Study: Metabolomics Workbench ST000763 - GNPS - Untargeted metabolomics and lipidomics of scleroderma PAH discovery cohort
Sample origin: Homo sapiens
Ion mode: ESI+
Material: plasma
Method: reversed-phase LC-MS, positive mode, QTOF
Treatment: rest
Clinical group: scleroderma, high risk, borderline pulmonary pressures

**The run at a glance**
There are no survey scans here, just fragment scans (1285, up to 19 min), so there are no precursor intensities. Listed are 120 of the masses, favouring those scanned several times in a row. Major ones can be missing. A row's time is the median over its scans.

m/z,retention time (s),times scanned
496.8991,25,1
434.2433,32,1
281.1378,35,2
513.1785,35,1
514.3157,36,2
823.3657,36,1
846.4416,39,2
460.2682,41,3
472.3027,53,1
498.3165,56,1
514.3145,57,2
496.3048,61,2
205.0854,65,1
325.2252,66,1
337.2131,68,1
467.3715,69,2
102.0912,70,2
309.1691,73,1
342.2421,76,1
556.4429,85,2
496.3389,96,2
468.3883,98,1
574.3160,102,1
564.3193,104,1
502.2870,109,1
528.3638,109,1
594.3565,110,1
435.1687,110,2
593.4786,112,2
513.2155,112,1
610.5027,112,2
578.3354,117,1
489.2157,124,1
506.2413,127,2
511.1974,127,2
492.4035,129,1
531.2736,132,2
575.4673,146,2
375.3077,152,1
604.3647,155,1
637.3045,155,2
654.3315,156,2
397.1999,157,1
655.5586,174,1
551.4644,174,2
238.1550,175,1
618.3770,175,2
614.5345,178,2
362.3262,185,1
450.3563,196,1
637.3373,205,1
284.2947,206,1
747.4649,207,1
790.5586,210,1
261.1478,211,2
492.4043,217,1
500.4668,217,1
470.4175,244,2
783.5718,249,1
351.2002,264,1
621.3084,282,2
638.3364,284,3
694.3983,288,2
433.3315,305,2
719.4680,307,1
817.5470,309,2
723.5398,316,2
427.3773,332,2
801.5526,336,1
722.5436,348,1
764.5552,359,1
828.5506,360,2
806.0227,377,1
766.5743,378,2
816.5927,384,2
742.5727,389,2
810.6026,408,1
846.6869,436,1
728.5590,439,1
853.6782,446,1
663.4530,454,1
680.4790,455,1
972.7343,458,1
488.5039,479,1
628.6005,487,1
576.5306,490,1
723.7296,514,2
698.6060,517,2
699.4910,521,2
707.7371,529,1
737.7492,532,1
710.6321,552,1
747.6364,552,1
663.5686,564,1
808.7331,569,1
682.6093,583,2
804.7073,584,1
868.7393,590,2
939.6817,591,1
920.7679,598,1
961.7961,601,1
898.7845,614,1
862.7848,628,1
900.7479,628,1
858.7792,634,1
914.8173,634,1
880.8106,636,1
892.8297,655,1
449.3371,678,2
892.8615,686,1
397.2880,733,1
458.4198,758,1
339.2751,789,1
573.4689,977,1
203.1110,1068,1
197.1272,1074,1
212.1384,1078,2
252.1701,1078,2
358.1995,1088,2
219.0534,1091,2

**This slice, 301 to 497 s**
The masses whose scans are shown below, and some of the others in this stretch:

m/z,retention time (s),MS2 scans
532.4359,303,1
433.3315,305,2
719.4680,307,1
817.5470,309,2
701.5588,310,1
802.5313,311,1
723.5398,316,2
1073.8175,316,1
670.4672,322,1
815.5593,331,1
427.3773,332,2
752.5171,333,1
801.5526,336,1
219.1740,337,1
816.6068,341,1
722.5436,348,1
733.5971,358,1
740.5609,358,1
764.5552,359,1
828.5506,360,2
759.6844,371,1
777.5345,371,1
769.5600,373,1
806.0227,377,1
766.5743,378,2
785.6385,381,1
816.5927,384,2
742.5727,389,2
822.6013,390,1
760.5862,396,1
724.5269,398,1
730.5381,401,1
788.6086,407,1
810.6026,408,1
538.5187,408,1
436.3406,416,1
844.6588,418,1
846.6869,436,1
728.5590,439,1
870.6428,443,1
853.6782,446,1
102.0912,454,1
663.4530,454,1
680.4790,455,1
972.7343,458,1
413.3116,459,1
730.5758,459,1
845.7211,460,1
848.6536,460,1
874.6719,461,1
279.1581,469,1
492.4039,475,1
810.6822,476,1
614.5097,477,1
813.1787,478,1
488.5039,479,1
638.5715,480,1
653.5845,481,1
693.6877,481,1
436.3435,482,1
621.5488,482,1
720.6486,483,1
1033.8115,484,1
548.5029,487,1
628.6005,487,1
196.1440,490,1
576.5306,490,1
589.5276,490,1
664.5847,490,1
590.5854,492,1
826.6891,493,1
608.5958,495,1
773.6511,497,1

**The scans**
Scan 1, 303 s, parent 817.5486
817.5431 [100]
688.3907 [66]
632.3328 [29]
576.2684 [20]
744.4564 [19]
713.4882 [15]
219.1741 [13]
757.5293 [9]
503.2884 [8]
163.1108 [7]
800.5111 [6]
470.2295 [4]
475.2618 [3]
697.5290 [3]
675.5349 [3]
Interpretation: Ion formula probably C48H73N4O7+. A better scan would help confirm this.
Peak assignments: 817.5431: C48H73N4O7+ (precursor) | 757.5293: C46H69N4O5+ loss of C2H4O2 | 744.4564: C44H62N3O7+ loss of C4H11N | 632.3328: C36H46N3O7+ loss of C12H27N | 576.2684: C32H38N3O7+ | 475.2618: C29H35N2O4+ | 470.2295: C25H32N3O6+ | 219.1741: C15H23O+

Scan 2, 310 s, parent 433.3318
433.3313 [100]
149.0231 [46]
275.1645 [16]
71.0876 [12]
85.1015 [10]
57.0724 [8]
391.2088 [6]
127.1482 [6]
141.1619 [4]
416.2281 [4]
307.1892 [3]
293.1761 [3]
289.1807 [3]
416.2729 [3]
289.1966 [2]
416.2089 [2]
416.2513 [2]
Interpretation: Likely formula C27H44O4 ([M+H]+, ion C27H45O4+). Likely class: Benzene and substituted derivatives. A better scan would help confirm this.
Structure candidates for C27H44O4 [M+H]+, most likely first: 2-O-decyl 1-O-nonyl benzene-1,2-dicarboxylate, CCCCCCCCCCOC(=O)c1ccccc1C(=O)OCCCCCCCCC (0.13) | not listed (0.87)
Peak assignments: 433.3313: C27H45O4+ (precursor) | 307.1892: C18H27O4+ loss of C9H18 | 293.1761: C17H25O4+ loss of C10H20 | 289.1807: C18H25O3+ loss of C9H20O | 275.1645: C17H23O3+ loss of C10H22O | 149.0231: C8H5O3+ | 127.1482: C9H19+ | 85.1015: C6H13+

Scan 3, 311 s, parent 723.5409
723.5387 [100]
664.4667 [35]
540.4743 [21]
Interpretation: Tentatively the lipid SM 34:2;O2 (C39H77N2O6P, [M+Na]+).
Peak assignments: 723.5387: C39H77N2NaO6P+ (precursor) | 664.4667: C36H68NNaO6P+ loss of C3H9N | 540.4743: C34H63NNaO2+ loss of C5H14NO4P

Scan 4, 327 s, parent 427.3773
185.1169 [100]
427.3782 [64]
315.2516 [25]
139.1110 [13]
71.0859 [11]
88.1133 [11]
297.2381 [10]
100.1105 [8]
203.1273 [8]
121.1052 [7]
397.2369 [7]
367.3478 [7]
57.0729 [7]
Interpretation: Likely formula C26H50O4 ([M+H]+, ion C26H51O4+). A better scan would help confirm this.
Peak assignments: 427.3782: C26H51O4+ (precursor) | 315.2516: C18H35O4+ loss of C8H16 | 203.1273: C10H19O4+ | 185.1169: C10H17O3+ | 139.1110: C9H15O+ | 71.0859: C5H11+

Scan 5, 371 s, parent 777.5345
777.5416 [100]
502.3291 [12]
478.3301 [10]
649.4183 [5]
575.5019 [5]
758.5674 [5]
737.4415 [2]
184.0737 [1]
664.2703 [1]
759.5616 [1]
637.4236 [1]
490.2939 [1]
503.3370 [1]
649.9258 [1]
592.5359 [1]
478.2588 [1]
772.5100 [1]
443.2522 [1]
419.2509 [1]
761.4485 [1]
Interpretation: Tentatively the lipid PS 34:2 (C40H74NO10P, [M+NH4]+). A better scan would help confirm this.
Peak assignments: 777.5416: C40H78N2O10P+ (precursor) | 649.4183: C32H62N2O9P+ loss of C8H16O | 502.3291: C26H49NO6P+ | 490.2939: C24H45NO7P+ | 478.3301: C24H49NO6P+ | 478.2588: C22H41NO8P+ | 443.2522: C18H40N2O8P+ | 184.0737: C5H15NO4P+

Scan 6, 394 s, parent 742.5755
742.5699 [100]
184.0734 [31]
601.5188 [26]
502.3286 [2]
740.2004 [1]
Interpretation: ether phosphatidylcholine; PC O-34:3; C42H80NO7P; [M+H]+.
Peak assignments: 742.5699: C42H81NO7P+ (precursor) | 601.5188: C39H69O4+ | 502.3286: C26H49NO6P+ | 184.0734: C5H15NO4P+

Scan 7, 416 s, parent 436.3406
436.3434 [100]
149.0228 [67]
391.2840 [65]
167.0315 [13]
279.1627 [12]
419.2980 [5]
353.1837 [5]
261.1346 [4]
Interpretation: Likely formula C26H42O4 ([M+NH4]+, ion C26H46NO4+).
Peak assignments: 436.3434: C26H46NO4+ (precursor) | 391.2840: C24H39O4+ loss of C2H7N | 149.0228: C8H5O3+

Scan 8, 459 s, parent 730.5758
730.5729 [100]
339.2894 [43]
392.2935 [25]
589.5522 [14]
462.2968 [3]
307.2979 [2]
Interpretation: Tentatively the lipid PE O-36:2 (C41H80NO7P, [M+H]+).
Peak assignments: 730.5729: C41H81NO7P+ (precursor) | 589.5522: C39H73O3+ loss of C2H8NO4P | 462.2968: C23H45NO6P+ | 339.2894: C21H39O3+ | 307.2979: C21H39O+

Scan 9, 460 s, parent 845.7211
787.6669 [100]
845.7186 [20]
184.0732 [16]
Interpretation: Ion formula probably C48H97N2O9+. Another ion of the same compound would help confirm this.
Peak assignments: 845.7186: C48H97N2O9+ (precursor) | 787.6669: C46H91O9+ loss of C2H6N2

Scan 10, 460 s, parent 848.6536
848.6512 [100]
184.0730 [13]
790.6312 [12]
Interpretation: Likely formula C50H90NO7P ([M+H]+, ion C50H91NO7P+). A better scan would help confirm this.
Peak assignments: 848.6512: C50H91NO7P+ (precursor) | 184.0730: C5H15NO4P+

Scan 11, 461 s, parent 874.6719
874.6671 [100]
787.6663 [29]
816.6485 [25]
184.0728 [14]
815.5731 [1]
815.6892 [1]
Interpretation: Ion formula probably C52H93NO7P+.

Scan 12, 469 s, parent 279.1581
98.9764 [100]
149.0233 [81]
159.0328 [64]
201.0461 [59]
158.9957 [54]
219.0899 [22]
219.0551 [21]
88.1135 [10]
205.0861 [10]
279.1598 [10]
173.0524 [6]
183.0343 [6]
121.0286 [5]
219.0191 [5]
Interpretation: Reads as calcium adduct ion (CaC10H27N2O4+).

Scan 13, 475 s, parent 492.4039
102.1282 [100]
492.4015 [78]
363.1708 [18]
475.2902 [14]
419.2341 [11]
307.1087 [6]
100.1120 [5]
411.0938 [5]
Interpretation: Ion formula probably C30H54NO4+. The call may need more than this one scan.

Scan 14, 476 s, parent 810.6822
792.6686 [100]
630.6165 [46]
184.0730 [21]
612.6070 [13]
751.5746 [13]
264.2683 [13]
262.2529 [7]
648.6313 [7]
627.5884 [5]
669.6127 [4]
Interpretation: Tentatively the lipid HexCer 42:2;O2 (C48H91NO8, [M+H]+).
Peak assignments: 792.6686: C48H90NO7+ loss of H2O | 648.6313: C42H82NO3+ loss of C6H10O5 | 630.6165: C42H80NO2+ loss of C6H12O6 | 612.6070: C42H78NO+ loss of C6H14O7 | 264.2683: C18H34N+ | 262.2529: C18H32N+

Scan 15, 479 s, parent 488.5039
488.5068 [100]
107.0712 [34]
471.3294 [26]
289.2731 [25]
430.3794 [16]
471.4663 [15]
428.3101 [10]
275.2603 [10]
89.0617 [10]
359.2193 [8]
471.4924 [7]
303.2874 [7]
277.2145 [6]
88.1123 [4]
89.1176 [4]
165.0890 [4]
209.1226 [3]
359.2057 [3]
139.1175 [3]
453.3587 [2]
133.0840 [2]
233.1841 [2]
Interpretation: Ion formula probably C30H66NO3+. A better scan would help confirm this.

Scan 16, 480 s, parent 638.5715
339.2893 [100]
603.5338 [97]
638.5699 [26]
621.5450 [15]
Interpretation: Fragments are those of a diacylglycerol. Mass fits DG 18:1_18:1, C39H72O5, as [M+NH4]+. Double-bond positions are not determined.
Peak assignments: 638.5699: C39H76NO5+ (precursor) | 621.5450: C39H73O5+ loss of NH3 | 603.5338: C39H71O4+ loss of H2O + NH3 | 339.2893: C21H39O3+

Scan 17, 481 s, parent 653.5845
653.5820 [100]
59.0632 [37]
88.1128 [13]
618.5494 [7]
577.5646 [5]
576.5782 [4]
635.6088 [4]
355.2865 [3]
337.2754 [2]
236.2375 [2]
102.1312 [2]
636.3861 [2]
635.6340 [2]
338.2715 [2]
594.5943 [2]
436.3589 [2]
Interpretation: Ion formula probably C39H77N2O5+. A better scan would help confirm this.

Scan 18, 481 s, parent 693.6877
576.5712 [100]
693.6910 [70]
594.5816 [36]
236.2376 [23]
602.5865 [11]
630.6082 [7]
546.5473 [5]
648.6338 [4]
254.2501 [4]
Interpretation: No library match. Ranked ion formulas (unconfirmed): C44H89N2O3+, score 0.27.

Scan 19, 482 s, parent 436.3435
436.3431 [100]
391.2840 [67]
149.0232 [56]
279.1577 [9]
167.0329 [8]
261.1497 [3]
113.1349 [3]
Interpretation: Likely formula C26H42O4 ([M+NH4]+, ion C26H46NO4+). Likely class: Benzene and substituted derivatives.
Peak assignments: 436.3431: C26H46NO4+ (precursor) | 391.2840: C24H39O4+ loss of C2H7N | 279.1577: C16H23O4+ loss of C10H23N | 149.0232: C8H5O3+

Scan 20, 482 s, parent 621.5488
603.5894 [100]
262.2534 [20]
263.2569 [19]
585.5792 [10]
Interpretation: Comes out with scan 16, and the two masses fit one molecule, C39H72O5, as [M+NH4]+ there and [M+H]+ here. That would make the ion C39H73O5+.

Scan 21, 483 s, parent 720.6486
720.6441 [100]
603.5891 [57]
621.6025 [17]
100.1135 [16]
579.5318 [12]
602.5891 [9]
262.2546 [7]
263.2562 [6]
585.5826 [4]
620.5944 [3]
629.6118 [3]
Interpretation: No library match. Ranked ion formulas (unconfirmed): C45H86NO5+, score 0.78. If C45H86NO5+: assigned product ions: 620.5944 C40H78NO3+, 603.5891 C44H75+, 602.5891 C40H76NO2+, 585.5826 C37H77O4+, 579.5318 C37H71O4+, 262.2546 C18H32N+.

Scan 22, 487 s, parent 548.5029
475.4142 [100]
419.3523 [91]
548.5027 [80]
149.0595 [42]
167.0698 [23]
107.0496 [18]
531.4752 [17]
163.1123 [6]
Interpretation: [M+NH4]+ of C35H62O3; probably Irganox 1076, CCCCCCCCCCCCCCCCCCOC(=O)CCc1cc(C(C)(C)C)c(O)c(C(C)(C)C)c1 or a near isomer. Likely class: Fatty Acyls.
Structure candidates for C35H62O3 [M+NH4]+, most likely first: Irganox 1076, CCCCCCCCCCCCCCCCCCOC(=O)CCc1cc(C(C)(C)C)c(O)c(C(C)(C)C)c1 (0.39) | octadecyl 3-(2,3-ditert-butyl-4-hydroxyphenyl)propanoate, CCCCCCCCCCCCCCCCCCOC(=O)CCc1ccc(O)c(C(C)(C)C)c1C(C)(C)C (0.03) | not listed (0.58)
Peak assignments: 548.5027: C35H66NO3+ (precursor) | 531.4752: C35H63O3+ loss of NH3 | 475.4142: C31H55O3+ loss of C4H11N | 419.3523: C27H47O3+ loss of C8H19N | 167.0698: C9H11O3+ | 163.1123: C11H15O+ | 149.0595: C9H9O2+ | 107.0496: C7H7O+

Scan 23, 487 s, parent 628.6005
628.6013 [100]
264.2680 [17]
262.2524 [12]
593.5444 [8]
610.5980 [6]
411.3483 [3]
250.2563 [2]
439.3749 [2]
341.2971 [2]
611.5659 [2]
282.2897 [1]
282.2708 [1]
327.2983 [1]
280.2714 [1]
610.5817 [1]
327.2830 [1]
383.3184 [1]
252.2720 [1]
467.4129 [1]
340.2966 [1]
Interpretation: Composition C42H78NO2+; not identified further. A better scan would help confirm this.
Peak assignments: 628.6013: C42H78NO2+ (precursor) | 264.2680: C18H34N+ | 262.2524: C18H32N+

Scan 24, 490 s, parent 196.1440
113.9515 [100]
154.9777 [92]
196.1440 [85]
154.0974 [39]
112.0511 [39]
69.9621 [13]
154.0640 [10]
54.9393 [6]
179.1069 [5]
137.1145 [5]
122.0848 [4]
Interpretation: Ion formula probably C10H18N3O+. Another ion of the same compound would help confirm this. Much of the strong signal is not assigned to this ion.

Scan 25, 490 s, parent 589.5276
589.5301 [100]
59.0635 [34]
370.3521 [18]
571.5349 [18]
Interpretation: Ion formula probably C37H69N2O3+. Another ion of the same compound would help confirm this.

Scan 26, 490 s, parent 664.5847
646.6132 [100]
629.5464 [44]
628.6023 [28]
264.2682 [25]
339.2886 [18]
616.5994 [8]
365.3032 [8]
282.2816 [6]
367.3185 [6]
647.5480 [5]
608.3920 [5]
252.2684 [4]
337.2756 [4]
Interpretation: Ion formula probably C41H78NO5+. A better scan would help confirm this.

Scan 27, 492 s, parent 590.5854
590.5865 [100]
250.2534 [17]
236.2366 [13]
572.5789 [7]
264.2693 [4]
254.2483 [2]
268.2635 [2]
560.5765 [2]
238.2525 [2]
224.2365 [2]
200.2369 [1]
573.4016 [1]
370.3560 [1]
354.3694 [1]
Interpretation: Tentatively the lipid Cer 39:1;O2 (C39H77NO3, [M+H-H2O]+).
Peak assignments: 590.5865: C39H76NO2+ (precursor) | 572.5789: C39H74NO+ loss of H2O | 560.5765: C38H74NO+ loss of CH2O | 268.2635: C17H34NO+ | 264.2693: C18H34N+ | 254.2483: C16H32NO+ | 250.2534: C17H32N+ | 238.2525: C16H32N+ | 236.2366: C16H30N+ | 224.2365: C15H30N+ | 200.2369: C13H30N+

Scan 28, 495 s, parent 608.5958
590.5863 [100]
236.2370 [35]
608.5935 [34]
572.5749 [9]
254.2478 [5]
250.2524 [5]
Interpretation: Elutes with scan 27, and together they fit one molecule, C39H77NO3, as [M+H-H2O]+ there and [M+H]+ here. Tentatively the lipid Cer 39:1;O2 (C39H77NO3, [M+H]+).
Peak assignments: 608.5935: C39H78NO3+ (precursor) | 590.5863: C39H76NO2+ loss of H2O | 572.5749: C39H74NO+ loss of 2 H2O | 254.2478: C16H32NO+ | 250.2524: C17H32N+ | 236.2370: C16H30N+

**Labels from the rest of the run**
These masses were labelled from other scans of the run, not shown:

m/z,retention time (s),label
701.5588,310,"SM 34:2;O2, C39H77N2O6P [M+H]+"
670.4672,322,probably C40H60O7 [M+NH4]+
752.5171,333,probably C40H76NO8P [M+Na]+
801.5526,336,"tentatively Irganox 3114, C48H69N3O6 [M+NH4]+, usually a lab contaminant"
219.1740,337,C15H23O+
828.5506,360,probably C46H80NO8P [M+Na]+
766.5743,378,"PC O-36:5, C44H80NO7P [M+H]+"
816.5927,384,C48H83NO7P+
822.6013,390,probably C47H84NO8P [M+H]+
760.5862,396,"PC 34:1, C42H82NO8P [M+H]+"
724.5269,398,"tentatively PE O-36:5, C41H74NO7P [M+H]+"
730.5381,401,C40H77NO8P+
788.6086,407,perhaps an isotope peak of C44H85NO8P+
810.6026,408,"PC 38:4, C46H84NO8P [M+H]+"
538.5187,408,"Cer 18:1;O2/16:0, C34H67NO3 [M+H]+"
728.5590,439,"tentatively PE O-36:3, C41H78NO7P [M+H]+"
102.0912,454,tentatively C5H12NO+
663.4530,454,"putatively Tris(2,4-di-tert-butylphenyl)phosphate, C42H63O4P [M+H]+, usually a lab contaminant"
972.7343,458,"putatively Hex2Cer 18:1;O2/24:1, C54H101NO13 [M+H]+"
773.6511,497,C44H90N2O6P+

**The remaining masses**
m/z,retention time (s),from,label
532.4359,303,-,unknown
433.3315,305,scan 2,probably C27H44O4 [M+H]+
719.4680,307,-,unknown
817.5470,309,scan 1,tentatively C48H73N4O7+
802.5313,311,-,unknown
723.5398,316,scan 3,"tentatively SM 34:2;O2, C39H77N2O6P [M+Na]+"
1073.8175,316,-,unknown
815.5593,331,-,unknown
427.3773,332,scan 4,probably C26H50O4 [M+H]+
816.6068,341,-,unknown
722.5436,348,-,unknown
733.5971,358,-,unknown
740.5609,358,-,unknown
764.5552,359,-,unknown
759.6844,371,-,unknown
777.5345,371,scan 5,"tentatively PS 34:2, C40H74NO10P [M+NH4]+"
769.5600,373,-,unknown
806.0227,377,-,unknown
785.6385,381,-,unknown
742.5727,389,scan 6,"PC O-34:3, C42H80NO7P [M+H]+"
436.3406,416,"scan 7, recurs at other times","probably C26H42O4 [M+NH4]+ (perhaps background, or a peak's tail)"
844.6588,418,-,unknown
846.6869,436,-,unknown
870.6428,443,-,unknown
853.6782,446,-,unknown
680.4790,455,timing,"probably [M+NH4]+ of the molecule that gives 663.4530 (putatively Tris(2,4-di-tert-butylphenyl)phosphate), usually a lab contaminant"
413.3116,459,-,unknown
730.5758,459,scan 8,"tentatively PE O-36:2, C41H80NO7P [M+H]+"
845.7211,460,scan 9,tentatively C48H97N2O9+
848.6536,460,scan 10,probably C50H90NO7P [M+H]+
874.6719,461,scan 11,tentatively C52H93NO7P+
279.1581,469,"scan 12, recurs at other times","probably a calcium adduct ion (perhaps background, or a peak's tail)"
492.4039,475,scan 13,tentatively C30H54NO4+
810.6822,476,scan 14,"tentatively HexCer 42:2;O2, C48H91NO8 [M+H]+"
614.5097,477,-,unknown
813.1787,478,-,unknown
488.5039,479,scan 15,tentatively C30H66NO3+
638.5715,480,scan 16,"DG 18:1_18:1, C39H72O5 [M+NH4]+"
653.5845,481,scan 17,tentatively C39H77N2O5+
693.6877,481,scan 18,unknown
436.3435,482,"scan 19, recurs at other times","probably C26H42O4 [M+NH4]+ (perhaps background, or a peak's tail)"
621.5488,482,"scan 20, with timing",probably [M+H]+ of the molecule that gives 638.5715 (DG 18:1_18:1)
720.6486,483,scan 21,unknown
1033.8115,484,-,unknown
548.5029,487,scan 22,"likely Irganox 1076 or an isomer, C35H62O3 [M+NH4]+, usually a lab contaminant"
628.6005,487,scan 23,probably C42H78NO2+
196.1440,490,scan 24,tentatively C10H18N3O+ (the spectrum may be mixed)
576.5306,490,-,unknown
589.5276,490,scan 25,tentatively C37H69N2O3+
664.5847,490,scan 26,tentatively C41H78NO5+
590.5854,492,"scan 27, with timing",probably [M+H-H2O]+ of the molecule that gives 608.5958 (tentatively Cer 39:1;O2)
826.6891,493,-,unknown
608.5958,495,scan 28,"tentatively Cer 39:1;O2, C39H77NO3 [M+H]+"

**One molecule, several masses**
- At 454 s, 2 masses probably come from one molecule, putatively Tris(2,4-di-tert-butylphenyl)phosphate (C42H63O4P), usually a lab contaminant: 663.4530 [M+H]+ and 680.4790 [M+NH4]+.
- At 480 s, 2 masses probably come from one molecule, DG 18:1_18:1 (C39H72O5): 638.5715 [M+NH4]+ and 621.5488 [M+H]+.
- At 495 s, 2 masses probably come from one molecule, tentatively Cer 39:1;O2 (C39H77NO3): 608.5958 [M+H]+ and 590.5854 [M+H-H2O]+.